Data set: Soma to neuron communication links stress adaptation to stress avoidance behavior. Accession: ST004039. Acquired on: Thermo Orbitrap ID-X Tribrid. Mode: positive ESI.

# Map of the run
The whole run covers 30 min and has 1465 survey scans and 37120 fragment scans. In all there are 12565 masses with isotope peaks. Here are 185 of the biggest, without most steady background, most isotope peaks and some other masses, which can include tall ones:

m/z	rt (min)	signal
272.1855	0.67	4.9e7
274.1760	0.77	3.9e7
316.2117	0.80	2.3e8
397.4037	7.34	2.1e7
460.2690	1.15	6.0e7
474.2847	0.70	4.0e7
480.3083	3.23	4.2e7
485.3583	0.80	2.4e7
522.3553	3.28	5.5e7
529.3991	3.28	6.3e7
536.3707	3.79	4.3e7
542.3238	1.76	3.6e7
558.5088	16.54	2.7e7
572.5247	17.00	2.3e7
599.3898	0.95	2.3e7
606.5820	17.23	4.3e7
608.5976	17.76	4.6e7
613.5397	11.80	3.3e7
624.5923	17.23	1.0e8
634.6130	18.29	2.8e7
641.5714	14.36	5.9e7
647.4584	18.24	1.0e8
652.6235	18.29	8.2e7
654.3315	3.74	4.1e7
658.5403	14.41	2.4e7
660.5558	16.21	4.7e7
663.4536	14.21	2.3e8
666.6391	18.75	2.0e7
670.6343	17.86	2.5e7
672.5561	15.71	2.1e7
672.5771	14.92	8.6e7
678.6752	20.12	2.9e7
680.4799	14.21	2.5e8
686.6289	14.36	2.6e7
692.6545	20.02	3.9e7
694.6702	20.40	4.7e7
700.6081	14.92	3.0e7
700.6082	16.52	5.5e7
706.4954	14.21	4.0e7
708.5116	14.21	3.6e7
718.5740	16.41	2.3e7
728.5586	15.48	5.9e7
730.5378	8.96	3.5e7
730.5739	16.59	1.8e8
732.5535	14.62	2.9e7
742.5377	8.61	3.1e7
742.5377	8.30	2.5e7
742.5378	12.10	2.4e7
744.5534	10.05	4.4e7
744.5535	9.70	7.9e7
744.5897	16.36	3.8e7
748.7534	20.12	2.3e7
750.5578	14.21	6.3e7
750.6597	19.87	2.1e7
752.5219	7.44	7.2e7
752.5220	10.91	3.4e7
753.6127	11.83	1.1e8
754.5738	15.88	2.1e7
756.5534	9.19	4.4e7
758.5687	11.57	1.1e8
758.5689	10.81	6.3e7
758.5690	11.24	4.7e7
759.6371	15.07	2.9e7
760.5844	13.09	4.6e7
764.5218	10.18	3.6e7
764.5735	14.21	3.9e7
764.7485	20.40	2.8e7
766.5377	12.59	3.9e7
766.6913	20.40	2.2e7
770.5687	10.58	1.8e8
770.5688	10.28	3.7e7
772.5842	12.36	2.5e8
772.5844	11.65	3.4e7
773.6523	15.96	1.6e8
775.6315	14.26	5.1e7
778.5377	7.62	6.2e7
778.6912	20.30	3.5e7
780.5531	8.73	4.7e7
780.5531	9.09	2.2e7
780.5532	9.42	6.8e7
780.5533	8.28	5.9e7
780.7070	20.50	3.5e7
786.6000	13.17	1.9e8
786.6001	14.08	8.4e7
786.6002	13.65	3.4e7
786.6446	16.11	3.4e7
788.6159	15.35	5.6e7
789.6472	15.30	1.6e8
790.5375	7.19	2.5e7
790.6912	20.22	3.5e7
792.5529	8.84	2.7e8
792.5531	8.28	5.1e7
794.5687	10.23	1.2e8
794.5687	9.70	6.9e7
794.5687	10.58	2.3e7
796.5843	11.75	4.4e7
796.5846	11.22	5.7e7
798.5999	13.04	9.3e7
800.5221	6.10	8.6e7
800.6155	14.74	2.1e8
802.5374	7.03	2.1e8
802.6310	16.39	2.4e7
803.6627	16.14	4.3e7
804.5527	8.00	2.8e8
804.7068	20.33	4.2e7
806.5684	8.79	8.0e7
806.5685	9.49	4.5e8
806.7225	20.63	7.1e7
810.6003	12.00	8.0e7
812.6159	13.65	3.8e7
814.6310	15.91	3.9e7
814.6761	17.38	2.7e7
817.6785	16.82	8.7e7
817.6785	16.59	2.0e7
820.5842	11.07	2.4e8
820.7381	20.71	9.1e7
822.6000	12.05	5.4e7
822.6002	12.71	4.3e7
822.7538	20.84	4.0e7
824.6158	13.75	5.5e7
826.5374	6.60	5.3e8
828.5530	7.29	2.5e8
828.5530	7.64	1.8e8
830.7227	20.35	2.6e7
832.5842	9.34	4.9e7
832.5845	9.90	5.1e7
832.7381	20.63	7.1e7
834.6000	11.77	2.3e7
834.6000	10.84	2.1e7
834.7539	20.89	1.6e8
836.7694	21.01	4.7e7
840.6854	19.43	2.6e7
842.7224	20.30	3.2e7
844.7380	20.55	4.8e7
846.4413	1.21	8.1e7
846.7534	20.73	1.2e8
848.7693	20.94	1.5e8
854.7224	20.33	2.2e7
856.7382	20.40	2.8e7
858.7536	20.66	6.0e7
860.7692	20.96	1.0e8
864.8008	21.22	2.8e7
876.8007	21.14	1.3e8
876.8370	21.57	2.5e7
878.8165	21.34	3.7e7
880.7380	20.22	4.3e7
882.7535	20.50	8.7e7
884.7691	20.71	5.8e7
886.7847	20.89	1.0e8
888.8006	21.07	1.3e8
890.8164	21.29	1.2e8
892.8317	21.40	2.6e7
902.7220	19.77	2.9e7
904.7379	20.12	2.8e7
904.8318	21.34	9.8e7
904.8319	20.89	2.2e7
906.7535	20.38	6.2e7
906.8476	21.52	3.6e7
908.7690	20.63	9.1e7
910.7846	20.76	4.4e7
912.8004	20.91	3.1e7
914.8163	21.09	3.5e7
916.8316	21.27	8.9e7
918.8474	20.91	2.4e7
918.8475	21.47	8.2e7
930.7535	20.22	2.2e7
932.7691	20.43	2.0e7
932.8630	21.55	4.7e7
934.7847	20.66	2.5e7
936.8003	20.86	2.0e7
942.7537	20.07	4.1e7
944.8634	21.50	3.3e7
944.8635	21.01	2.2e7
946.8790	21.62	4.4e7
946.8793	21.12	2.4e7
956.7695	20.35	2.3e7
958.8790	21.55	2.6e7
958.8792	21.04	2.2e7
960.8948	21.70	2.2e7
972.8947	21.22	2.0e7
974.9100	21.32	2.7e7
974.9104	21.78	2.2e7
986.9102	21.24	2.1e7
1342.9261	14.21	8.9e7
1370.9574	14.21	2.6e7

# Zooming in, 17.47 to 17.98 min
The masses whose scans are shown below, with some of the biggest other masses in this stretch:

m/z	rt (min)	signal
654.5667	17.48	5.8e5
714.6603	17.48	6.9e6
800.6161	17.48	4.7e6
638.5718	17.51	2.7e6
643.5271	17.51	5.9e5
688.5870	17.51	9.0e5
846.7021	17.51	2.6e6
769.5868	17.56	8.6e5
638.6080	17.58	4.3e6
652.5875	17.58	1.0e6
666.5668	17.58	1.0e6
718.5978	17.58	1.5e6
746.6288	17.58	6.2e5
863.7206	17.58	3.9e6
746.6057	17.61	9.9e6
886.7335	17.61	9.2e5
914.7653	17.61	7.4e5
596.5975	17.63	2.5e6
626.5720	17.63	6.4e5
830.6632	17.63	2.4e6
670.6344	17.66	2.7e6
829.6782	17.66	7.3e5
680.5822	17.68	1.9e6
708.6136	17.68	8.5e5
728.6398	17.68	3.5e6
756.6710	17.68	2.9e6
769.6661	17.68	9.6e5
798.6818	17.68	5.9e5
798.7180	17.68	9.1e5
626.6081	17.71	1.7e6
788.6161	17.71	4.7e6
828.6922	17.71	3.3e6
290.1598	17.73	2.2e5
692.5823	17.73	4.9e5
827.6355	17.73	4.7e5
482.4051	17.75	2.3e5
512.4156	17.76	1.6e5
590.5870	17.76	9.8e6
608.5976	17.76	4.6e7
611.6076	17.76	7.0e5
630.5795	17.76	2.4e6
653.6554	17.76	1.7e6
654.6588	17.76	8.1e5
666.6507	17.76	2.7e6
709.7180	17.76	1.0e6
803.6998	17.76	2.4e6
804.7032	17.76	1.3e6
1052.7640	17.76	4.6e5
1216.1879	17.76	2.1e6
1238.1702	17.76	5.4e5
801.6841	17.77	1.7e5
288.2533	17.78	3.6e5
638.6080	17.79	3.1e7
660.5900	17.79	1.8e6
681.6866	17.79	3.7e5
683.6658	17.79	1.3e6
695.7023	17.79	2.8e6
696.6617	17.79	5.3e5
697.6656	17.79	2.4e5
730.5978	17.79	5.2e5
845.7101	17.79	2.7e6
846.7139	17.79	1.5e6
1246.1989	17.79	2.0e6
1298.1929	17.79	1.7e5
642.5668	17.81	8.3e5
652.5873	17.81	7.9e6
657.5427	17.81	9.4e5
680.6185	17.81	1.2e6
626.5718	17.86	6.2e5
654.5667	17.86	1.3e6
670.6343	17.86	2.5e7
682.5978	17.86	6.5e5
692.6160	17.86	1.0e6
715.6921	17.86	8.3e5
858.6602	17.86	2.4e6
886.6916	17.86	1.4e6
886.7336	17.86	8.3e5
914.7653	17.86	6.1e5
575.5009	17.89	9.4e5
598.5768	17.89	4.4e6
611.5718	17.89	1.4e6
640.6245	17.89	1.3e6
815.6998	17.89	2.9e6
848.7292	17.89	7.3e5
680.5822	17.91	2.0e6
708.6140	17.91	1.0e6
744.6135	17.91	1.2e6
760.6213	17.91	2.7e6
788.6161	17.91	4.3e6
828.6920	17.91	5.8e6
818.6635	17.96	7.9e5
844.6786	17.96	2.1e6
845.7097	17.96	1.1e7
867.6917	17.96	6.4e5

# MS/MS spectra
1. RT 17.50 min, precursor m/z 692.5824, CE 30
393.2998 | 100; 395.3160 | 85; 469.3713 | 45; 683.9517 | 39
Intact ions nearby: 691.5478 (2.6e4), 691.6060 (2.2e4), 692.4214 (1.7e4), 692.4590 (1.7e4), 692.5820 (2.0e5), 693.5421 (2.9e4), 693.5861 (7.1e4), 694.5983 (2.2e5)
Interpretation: Best ion formula, uncertain: C42H78NO6+.

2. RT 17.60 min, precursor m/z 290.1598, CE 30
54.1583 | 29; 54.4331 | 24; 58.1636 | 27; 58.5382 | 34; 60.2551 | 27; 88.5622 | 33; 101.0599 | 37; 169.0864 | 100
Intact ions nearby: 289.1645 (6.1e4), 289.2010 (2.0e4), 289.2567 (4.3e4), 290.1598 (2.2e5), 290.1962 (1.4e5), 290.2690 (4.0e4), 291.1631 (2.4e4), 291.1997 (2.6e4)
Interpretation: Composition C13H24NO6+; not identified further. A better scan would help confirm this. The spectrum may be mixed.

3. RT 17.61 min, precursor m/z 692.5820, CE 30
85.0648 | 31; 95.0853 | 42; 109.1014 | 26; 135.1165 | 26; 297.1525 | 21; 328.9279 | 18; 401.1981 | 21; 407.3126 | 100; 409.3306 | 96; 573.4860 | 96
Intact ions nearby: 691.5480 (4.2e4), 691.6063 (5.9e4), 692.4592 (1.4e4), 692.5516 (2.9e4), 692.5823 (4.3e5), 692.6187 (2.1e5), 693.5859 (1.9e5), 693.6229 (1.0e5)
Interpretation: Best ion formula, uncertain: C42H78NO6+.
Peak assignments: 85.0648: C5H9O+; 95.0853: C7H11+; 109.1014: C8H13+; 135.1165: C10H15+; 409.3306: C25H45O4+; 573.4860: C37H65O4+ loss of C5H13NO2

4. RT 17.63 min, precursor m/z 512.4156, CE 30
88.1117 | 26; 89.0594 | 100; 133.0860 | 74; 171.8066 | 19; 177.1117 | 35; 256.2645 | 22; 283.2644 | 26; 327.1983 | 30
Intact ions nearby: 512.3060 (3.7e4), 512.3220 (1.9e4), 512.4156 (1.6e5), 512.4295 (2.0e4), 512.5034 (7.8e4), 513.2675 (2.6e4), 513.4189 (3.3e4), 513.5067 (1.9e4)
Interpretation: Composition C26H58NO8+; not identified further. Class: Organooxygen compounds.
Peak assignments: 89.0594: C4H9O2+; 133.0860: C6H13O3+; 177.1117: C8H17O4+

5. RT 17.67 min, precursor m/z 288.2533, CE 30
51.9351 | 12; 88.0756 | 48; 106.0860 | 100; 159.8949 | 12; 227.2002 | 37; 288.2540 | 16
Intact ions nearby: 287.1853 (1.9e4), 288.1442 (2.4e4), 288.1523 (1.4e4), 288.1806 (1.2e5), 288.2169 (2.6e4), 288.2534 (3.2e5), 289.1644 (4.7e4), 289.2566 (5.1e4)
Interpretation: Lauryl diethanolamide, CCCCCCCCCCCC(=O)N(CCO)CCO or a close isomer (C16H33NO3, [M+H]+). Class: Fatty Acyls.
Chance of each structure for C16H33NO3 [M+H]+: Lauryl diethanolamide, CCCCCCCCCCCC(=O)N(CCO)CCO, p=16%; not listed, p=84%
Peak assignments: 88.0756: C4H10NO+; 106.0860: C4H12NO2+ loss of C12H22O; 227.2002: C14H27O2+ loss of C2H7NO; 288.2540: C16H34NO3+ (precursor)

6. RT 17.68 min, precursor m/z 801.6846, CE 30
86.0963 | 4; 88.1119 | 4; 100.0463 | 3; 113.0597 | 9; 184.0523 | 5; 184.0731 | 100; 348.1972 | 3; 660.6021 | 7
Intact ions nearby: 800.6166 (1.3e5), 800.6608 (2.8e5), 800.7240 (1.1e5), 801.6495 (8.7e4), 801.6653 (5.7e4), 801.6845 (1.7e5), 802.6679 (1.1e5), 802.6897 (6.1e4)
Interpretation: Likely the lipid SM 41:1;O2 (C46H93N2O6P, [M+H]+). The spectrum may be mixed.
Peak assignments: 88.1119: C5H14N+; 113.0597: C6H9O2+; 184.0731: C5H15NO4P+; 660.6021: C39H83NO4P+ loss of C7H11NO2

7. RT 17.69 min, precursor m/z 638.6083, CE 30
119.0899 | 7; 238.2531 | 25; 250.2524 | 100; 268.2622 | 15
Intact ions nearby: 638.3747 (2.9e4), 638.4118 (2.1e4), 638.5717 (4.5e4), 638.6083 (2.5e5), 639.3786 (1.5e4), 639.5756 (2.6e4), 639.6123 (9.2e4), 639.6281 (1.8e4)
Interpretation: Likely the lipid Cer 40:1;O3 (C40H79NO4, [M+H]+).
Peak assignments: 238.2531: C16H32N+; 250.2524: C17H32N+; 268.2622: C17H34NO+

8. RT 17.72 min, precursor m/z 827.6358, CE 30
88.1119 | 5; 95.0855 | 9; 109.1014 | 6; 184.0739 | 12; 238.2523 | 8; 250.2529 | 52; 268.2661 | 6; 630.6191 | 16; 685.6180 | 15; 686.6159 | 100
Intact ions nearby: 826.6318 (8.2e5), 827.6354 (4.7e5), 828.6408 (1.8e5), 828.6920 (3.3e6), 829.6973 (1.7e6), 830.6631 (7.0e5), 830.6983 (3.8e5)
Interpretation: Composition C47H89NO8P+; not identified further. What was isolated is the M+1 isotope of that ion.

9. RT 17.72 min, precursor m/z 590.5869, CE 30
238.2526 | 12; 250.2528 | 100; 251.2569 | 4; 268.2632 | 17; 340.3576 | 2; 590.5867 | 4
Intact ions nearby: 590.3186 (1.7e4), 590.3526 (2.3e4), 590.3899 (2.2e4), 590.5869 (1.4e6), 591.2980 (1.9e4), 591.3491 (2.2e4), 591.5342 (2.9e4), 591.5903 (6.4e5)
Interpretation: Composition C39H76NO2+; not identified further.
Peak assignments: 238.2526: C16H32N+; 250.2528: C17H32N+; 268.2632: C17H34NO+; 590.5867: C39H76NO2+ (precursor)

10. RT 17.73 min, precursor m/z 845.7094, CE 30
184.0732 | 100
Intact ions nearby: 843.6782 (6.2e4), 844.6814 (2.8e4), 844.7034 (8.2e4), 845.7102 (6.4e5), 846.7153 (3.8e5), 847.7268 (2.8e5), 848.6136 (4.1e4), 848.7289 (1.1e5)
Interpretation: Composition C48H98N2O7P+; not identified further.
Peak assignments: 184.0732: C5H15NO4P+

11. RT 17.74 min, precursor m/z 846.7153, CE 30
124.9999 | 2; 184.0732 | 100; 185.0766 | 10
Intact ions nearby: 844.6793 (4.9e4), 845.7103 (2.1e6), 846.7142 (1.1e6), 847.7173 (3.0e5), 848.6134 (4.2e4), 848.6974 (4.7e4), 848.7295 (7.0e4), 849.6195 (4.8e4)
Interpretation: Composition C48H98N2O7P+; not identified further. What was isolated is the M+1 isotope of that ion.

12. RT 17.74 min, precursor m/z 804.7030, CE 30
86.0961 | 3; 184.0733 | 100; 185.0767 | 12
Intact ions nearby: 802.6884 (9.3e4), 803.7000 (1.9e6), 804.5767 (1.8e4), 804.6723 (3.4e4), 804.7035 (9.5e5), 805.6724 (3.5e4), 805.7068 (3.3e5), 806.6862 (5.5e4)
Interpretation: [M+H]+ of SM 41:0;O2, C46H95N2O6P. What was isolated is the M+1 isotope of that ion.

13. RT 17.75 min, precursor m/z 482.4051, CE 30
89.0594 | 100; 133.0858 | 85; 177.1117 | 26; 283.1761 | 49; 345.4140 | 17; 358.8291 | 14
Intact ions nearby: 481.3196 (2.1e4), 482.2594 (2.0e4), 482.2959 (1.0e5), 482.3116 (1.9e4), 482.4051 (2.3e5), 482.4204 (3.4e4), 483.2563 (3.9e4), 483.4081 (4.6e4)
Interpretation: Likely formula C25H52O7 ([M+NH4]+, ion C25H56NO7+). Class: Organooxygen compounds.
Chance of each structure for C25H52O7 [M+NH4]+: CCCCCCCCCCCCCOCCOCCOCCOCCOCCOCCO, p=28%; CCCCCCCCCCCC(C)OCCOCCOCCOCCOCCOCCO (in silico), p=6%; not listed, p=66%

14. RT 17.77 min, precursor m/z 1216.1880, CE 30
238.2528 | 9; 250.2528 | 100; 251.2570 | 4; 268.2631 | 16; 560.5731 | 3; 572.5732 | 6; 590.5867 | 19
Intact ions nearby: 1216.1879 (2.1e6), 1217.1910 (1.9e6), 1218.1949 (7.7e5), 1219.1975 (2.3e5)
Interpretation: Best ion formula, uncertain: C78H155N2O6+.
Peak assignments: 238.2528: C16H32N+; 250.2528: C17H32N+; 268.2631: C17H34NO+

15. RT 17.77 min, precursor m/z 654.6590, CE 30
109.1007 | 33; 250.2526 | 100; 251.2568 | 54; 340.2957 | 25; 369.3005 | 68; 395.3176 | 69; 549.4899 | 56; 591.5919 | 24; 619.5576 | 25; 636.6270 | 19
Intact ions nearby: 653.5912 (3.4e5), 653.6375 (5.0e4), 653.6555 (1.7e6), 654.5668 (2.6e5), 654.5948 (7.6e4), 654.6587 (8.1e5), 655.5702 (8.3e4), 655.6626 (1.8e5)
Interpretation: Best ion formula, uncertain: C41H85N2O3+. What was isolated is the M+1 isotope of that ion.

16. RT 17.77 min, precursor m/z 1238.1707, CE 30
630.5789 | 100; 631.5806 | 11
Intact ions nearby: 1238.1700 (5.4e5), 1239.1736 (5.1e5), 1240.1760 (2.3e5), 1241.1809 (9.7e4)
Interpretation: Best ion formula, uncertain: C78H154N2NaO6+. Another ion of the same compound would help confirm this. Much of the strong signal is not assigned to this ion.

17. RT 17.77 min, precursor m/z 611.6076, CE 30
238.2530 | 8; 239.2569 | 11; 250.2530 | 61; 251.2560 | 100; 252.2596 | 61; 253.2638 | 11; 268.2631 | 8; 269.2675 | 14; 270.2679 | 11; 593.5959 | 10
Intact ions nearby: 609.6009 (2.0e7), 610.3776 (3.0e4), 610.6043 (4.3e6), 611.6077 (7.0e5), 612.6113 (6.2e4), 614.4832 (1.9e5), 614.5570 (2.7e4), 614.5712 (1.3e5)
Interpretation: Best ion formula, uncertain: C38H79N2O3+. Much of the strong signal is not assigned to this ion.

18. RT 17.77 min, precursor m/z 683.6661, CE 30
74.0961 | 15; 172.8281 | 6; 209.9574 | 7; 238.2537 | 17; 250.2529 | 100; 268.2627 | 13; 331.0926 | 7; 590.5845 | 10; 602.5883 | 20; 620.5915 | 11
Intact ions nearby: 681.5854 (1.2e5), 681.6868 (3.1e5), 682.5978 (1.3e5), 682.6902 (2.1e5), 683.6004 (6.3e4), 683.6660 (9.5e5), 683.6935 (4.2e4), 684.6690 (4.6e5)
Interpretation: Likely the lipid Cer 42:1;O3 (C42H83NO4, [M+NH4]+).
Peak assignments: 74.0961: C4H12N+; 250.2529: C17H32N+; 268.2627: C17H34NO+; 590.5845: C39H76NO2+

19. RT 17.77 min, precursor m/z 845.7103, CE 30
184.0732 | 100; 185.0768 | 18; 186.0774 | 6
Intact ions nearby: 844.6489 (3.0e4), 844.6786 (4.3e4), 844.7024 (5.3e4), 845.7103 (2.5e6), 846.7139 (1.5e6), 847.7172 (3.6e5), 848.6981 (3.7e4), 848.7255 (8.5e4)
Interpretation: Composition C48H98N2O7P+; not identified further.
Peak assignments: 184.0732: C5H15NO4P+

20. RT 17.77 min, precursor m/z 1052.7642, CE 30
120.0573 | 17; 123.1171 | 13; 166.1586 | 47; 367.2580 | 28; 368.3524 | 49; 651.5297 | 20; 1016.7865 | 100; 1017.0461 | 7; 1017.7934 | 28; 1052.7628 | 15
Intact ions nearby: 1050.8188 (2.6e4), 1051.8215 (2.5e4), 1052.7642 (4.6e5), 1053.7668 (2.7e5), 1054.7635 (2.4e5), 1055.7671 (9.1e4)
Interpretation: Neutral losses: HCl to 1016.7865. Low-mass fragments fit 166.1586 C11H20N+.

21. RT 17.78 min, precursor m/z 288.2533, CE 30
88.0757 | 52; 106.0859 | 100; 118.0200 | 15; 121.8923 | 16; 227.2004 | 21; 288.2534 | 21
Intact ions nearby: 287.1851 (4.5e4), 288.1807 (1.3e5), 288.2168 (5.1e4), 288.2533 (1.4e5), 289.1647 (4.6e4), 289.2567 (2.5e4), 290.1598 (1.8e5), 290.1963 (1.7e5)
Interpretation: Lauryl diethanolamide, CCCCCCCCCCCC(=O)N(CCO)CCO or a close isomer (C16H33NO3, [M+H]+). Class: Fatty Acyls.
Chance of each structure for C16H33NO3 [M+H]+: Lauryl diethanolamide, CCCCCCCCCCCC(=O)N(CCO)CCO, p=16%; not listed, p=84%
Peak assignments: 88.0757: C4H10NO+; 106.0859: C4H12NO2+ loss of C12H22O; 227.2004: C14H27O2+ loss of C2H7NO; 288.2534: C16H34NO3+ (precursor)

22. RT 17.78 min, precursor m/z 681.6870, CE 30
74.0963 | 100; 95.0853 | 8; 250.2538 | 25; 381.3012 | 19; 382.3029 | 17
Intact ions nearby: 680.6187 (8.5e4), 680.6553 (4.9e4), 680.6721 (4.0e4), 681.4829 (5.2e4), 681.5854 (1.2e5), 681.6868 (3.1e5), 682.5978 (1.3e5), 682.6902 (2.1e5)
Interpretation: Low-mass fragments fit 95.0853 C7H11+, 74.0963 C4H12N+. Formula candidates: C43H89N2O3+ 0.27.

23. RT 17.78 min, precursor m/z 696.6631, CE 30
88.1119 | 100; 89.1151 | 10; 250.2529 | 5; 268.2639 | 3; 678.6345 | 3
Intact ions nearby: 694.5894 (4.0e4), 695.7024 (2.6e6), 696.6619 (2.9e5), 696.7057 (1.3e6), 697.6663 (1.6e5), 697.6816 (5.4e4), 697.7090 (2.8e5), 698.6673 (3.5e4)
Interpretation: Low-mass fragments fit 88.1119 C5H14N+. Formula candidates: C47H86NO2+ 0.53. The spectrum may be mixed.

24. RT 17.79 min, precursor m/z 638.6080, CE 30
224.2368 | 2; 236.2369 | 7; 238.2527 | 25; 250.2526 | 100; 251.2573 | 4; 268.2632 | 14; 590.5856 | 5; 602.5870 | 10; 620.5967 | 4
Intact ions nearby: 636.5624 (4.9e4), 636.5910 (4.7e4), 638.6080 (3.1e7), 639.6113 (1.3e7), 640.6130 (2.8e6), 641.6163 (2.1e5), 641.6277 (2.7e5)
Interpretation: Likely the lipid Cer 40:1;O3 (C40H79NO4, [M+H]+).
Peak assignments: 236.2369: C16H30N+; 238.2527: C16H32N+; 250.2526: C17H32N+; 268.2632: C17H34NO+; 590.5856: C39H76NO2+ loss of CH4O2; 602.5870: C40H76NO2+ loss of 2 H2O

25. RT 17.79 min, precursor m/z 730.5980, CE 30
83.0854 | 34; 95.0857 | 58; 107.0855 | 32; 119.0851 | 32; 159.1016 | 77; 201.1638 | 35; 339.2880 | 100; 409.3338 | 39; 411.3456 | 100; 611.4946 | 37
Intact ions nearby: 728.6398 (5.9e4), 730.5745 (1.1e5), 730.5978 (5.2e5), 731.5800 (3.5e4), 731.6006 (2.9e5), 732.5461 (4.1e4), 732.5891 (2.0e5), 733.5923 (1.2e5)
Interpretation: Composition C45H80NO6+; not identified further. Class: Glycerolipids.
Peak assignments: 83.0854: C6H11+; 95.0857: C7H11+; 107.0855: C8H11+; 119.0851: C9H11+; 159.1016: C8H15O3+; 201.1638: C15H21+; 339.2880: C21H39O3+; 409.3338: C28H43NO+•; 411.3456: C25H47O4+

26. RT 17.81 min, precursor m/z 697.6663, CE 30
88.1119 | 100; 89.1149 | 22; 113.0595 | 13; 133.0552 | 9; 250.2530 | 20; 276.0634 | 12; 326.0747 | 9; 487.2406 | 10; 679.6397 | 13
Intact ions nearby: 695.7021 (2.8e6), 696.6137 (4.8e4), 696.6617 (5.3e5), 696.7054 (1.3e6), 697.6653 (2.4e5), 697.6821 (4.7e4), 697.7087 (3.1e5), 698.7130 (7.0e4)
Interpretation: Low-mass fragments fit 113.0595 C6H9O2+, 88.1119 C5H14N+. The spectrum may be mixed.

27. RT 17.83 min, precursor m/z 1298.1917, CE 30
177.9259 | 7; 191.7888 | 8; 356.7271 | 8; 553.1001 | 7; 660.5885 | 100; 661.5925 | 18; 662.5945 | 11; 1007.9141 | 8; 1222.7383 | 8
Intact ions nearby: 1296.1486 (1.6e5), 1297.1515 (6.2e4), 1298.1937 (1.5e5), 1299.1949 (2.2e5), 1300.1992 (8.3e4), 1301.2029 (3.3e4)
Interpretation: Elutes with scan 7, and the two masses fit one molecule, C40H79NO4, as [M+H]+ there and [2M+Na]+ here. The ion is then C80H158N2NaO8+.

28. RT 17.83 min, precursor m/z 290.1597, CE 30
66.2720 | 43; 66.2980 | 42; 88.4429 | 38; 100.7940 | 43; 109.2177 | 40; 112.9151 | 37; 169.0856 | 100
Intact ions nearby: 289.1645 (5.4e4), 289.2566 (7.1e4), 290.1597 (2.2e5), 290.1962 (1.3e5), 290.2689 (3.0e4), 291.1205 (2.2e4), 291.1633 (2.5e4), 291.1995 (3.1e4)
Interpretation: Composition C13H24NO6+; not identified further. A better scan would help confirm this. Much of the strong signal is not assigned to this ion.

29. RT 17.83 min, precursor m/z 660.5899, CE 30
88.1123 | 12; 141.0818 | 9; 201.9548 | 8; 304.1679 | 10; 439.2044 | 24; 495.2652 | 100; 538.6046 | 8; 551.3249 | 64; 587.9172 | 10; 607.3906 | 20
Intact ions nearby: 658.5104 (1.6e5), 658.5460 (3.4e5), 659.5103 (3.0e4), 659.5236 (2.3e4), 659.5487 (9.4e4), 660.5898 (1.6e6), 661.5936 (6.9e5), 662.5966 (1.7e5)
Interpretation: Elutes with scan 7, and together they fit one molecule, C40H79NO4, as [M+H]+ there and [M+Na]+ here. So this ion is probably C40H79NNaO4+.

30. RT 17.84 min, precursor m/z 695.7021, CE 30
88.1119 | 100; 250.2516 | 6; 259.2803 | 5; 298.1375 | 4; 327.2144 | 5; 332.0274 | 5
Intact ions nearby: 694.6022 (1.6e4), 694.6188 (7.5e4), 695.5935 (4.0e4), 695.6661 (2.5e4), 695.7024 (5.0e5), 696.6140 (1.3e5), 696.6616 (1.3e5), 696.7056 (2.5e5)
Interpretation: Formula candidates: C44H91N2O3+ 0.80. The first would be C44H90N2O3 as [M+H]+. Under C44H91N2O3+: fragment formulas: 250.2516 C17H32N+, 88.1119 C5H14N+.

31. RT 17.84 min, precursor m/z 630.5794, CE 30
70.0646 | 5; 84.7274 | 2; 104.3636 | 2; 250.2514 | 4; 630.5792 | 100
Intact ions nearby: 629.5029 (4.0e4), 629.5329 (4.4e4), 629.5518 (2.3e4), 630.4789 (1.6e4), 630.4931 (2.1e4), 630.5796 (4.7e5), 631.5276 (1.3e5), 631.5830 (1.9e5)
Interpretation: Likely the lipid Cer 39:1;O2 (C39H77NO3, [M+Na]+). Another ion of the same compound would help confirm this.
Peak assignments: 70.0646: C4H8N+; 250.2514: C17H32N+; 630.5792: C39H77NNaO3+ (precursor)

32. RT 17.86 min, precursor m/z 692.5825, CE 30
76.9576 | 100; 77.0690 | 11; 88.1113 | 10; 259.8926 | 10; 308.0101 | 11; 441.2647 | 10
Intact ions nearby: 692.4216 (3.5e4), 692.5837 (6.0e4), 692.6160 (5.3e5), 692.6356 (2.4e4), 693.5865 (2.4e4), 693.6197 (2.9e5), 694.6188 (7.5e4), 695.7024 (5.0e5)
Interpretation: Composition C42H78NO6+; not identified further. A better scan would help confirm this. The spectrum may be mixed.

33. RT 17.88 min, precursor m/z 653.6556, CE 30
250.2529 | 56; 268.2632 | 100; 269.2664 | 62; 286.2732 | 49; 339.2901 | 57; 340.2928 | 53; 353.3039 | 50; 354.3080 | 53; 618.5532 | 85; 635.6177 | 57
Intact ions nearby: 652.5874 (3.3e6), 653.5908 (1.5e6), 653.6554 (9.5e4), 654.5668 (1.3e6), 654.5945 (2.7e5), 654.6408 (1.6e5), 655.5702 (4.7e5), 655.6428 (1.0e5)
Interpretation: A weak lead: Cer 41:1;O2, C41H81NO3, [M+NH4]+. The spectrum may be mixed.

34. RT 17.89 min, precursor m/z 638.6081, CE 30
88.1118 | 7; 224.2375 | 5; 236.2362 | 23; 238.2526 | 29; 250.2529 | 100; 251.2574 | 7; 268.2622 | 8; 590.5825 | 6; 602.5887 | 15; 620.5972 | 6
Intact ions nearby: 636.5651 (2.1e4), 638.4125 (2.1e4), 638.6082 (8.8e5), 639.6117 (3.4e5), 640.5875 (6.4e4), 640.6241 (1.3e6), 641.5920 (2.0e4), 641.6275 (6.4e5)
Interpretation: Likely the lipid Cer 40:1;O3 (C40H79NO4, [M+H]+).
Peak assignments: 88.1118: C5H14N+; 224.2375: C15H30N+; 236.2362: C16H30N+; 238.2526: C16H32N+; 250.2529: C17H32N+; 268.2622: C17H34NO+; 620.5972: C40H78NO3+ loss of H2O

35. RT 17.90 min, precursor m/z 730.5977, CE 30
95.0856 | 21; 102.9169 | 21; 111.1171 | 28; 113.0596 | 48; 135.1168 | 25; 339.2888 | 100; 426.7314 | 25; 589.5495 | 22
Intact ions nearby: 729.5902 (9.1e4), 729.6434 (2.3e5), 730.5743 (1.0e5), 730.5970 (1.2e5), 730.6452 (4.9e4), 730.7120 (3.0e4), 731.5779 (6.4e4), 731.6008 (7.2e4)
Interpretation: Best ion formula, uncertain: C45H80NO6+. The spectrum may be mixed.
Peak assignments: 95.0856: C7H11+; 111.1171: C8H15+; 113.0596: C6H9O2+; 135.1168: C10H15+; 339.2888: C21H39O3+

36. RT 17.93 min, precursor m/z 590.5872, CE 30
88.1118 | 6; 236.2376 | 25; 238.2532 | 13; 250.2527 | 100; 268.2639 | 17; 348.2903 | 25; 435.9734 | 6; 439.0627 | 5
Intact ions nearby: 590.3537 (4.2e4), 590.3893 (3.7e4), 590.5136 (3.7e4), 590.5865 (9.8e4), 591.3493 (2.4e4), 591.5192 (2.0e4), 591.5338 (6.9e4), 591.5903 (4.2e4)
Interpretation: Likely formula C39H77NO3 ([M+H-H2O]+, ion C39H76NO2+). Class: Sphingolipids.
Peak assignments: 88.1118: C5H14N+; 236.2376: C16H30N+; 238.2532: C16H32N+; 250.2527: C17H32N+

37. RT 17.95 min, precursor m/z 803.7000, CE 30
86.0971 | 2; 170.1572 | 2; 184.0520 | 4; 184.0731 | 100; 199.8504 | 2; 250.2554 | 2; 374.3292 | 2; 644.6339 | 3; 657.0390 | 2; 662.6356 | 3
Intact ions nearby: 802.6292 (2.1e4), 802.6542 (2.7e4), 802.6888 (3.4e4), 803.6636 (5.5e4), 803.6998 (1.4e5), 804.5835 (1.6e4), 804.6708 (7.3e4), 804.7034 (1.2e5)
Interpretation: [M+H]+ of SM 41:0;O2, C46H95N2O6P (rule-based lipid annotation).
Peak assignments: 184.0731: C5H15NO4P+

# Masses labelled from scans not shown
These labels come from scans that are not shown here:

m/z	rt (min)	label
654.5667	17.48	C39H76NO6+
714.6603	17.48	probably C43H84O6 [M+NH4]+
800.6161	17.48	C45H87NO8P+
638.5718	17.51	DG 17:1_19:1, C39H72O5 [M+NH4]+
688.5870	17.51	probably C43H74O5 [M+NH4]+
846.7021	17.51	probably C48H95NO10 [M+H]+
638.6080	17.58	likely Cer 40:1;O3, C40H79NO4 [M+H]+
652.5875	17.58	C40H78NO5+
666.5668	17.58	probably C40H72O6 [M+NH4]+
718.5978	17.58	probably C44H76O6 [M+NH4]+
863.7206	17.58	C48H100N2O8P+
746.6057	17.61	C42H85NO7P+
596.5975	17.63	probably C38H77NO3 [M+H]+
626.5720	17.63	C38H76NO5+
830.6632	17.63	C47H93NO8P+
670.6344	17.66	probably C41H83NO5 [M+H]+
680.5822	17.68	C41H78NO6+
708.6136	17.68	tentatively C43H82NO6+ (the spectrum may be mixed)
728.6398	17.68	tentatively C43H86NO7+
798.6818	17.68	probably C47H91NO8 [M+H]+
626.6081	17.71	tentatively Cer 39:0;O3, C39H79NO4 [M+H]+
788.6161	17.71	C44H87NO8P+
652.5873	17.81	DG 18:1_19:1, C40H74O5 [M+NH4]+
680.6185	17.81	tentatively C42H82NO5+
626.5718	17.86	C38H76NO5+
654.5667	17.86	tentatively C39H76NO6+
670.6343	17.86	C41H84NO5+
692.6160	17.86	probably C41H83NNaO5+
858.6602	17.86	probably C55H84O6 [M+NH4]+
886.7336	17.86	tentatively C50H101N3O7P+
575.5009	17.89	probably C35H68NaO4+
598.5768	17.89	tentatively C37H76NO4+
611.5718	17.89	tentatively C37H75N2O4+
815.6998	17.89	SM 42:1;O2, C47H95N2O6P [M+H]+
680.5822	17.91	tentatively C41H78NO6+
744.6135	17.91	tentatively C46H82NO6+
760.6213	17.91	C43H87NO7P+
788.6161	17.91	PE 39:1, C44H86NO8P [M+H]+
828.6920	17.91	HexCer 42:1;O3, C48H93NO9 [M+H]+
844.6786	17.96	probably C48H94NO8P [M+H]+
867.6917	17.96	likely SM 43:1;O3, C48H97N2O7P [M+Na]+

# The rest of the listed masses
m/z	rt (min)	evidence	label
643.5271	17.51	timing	probably [M+Na]+ of the molecule that gives 638.5718 (DG 17:1_19:1)
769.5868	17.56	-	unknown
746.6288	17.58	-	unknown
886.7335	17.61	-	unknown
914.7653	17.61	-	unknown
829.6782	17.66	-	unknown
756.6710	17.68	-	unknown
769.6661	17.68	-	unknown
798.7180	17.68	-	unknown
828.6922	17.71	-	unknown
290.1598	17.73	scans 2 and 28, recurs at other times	probably C13H24NO6+ (the spectrum may be mixed) (perhaps background, or a peak's tail)
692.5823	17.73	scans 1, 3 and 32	tentatively C42H78NO6+
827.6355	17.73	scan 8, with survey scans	probably an isotope peak of 826.6320
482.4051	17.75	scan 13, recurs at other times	probably C25H52O7 [M+NH4]+ (perhaps background, or a peak's tail)
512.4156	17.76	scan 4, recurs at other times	C26H58NO8+ (perhaps background, or a peak's tail)
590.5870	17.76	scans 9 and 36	probably C39H77NO3 [M+H-H2O]+
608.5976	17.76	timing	probably [M+H]+ of the molecule that gives 630.5795 (likely Cer 39:1;O2)
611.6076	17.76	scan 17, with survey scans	probably an isotope peak of 608.5976, and not the ion that its scan alone suggests
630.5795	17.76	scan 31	likely Cer 39:1;O2, C39H77NO3 [M+Na]+
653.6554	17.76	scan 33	tentatively Cer 41:1;O2, C41H81NO3 [M+NH4]+ (the spectrum may be mixed)
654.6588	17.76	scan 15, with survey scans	probably an isotope peak of 653.6554
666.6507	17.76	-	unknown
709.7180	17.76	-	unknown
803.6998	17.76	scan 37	SM 41:0;O2, C46H95N2O6P [M+H]+
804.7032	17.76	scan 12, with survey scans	probably an isotope peak of 803.6998
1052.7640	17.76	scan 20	unknown
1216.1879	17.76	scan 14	tentatively C78H155N2O6+
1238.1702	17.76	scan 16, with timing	probably [2M+Na]+ of the molecule that gives 630.5795 (likely Cer 39:1;O2)
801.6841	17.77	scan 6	likely SM 41:1;O2, C46H93N2O6P [M+H]+ (the spectrum may be mixed)
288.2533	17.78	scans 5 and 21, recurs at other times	Lauryl diethanolamide or an isomer, C16H33NO3 [M+H]+, usually a lab contaminant (perhaps background, or a peak's tail)
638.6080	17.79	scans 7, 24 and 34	likely Cer 40:1;O3, C40H79NO4 [M+H]+
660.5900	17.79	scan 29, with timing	probably [M+Na]+ of the molecule that gives 638.6080 (likely Cer 40:1;O3)
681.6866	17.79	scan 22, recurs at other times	unknown (perhaps background, or a peak's tail)
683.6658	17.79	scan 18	likely Cer 42:1;O3, C42H83NO4 [M+NH4]+
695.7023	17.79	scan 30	unknown
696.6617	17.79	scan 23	unknown
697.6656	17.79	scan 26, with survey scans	probably an isotope peak of 696.6617
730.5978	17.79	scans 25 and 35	C45H80NO6+
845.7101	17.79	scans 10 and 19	C48H98N2O7P+
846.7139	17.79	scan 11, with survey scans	probably an isotope peak of 845.7101
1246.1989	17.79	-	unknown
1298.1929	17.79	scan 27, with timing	probably [2M+Na]+ of the molecule that gives 638.6080 (likely Cer 40:1;O3)
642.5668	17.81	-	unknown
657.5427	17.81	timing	probably [M+Na]+ of the molecule that gives 652.5873 (DG 18:1_19:1)
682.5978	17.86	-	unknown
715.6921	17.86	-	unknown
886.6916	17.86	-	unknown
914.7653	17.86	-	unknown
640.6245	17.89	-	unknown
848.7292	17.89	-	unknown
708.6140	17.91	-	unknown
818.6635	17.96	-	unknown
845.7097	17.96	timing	probably [M+H]+ of the molecule that gives 867.6917 (likely SM 43:1;O3)

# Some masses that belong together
- At 17.51 min, 2 masses probably come from one molecule, DG 17:1_19:1 (C39H72O5): 638.5718 [M+NH4]+ and 643.5271 [M+Na]+.
- At 17.76 min, 3 masses probably come from one molecule, likely Cer 39:1;O2 (C39H77NO3): 630.5795 [M+Na]+, 608.5976 [M+H]+ and 1238.1702 [2M+Na]+.
- At 17.79 min, 3 masses probably come from one molecule, likely Cer 40:1;O3 (C40H79NO4): 638.6080 [M+H]+, 660.5900 [M+Na]+ and 1298.1929 [2M+Na]+.
- At 17.81 min, 2 masses probably come from one molecule, DG 18:1_19:1 (C40H74O5): 652.5873 [M+NH4]+ and 657.5427 [M+Na]+.
- At 17.96 min, 2 masses probably come from one molecule, likely SM 43:1;O3 (C48H97N2O7P): 867.6917 [M+Na]+ and 845.7097 [M+H]+.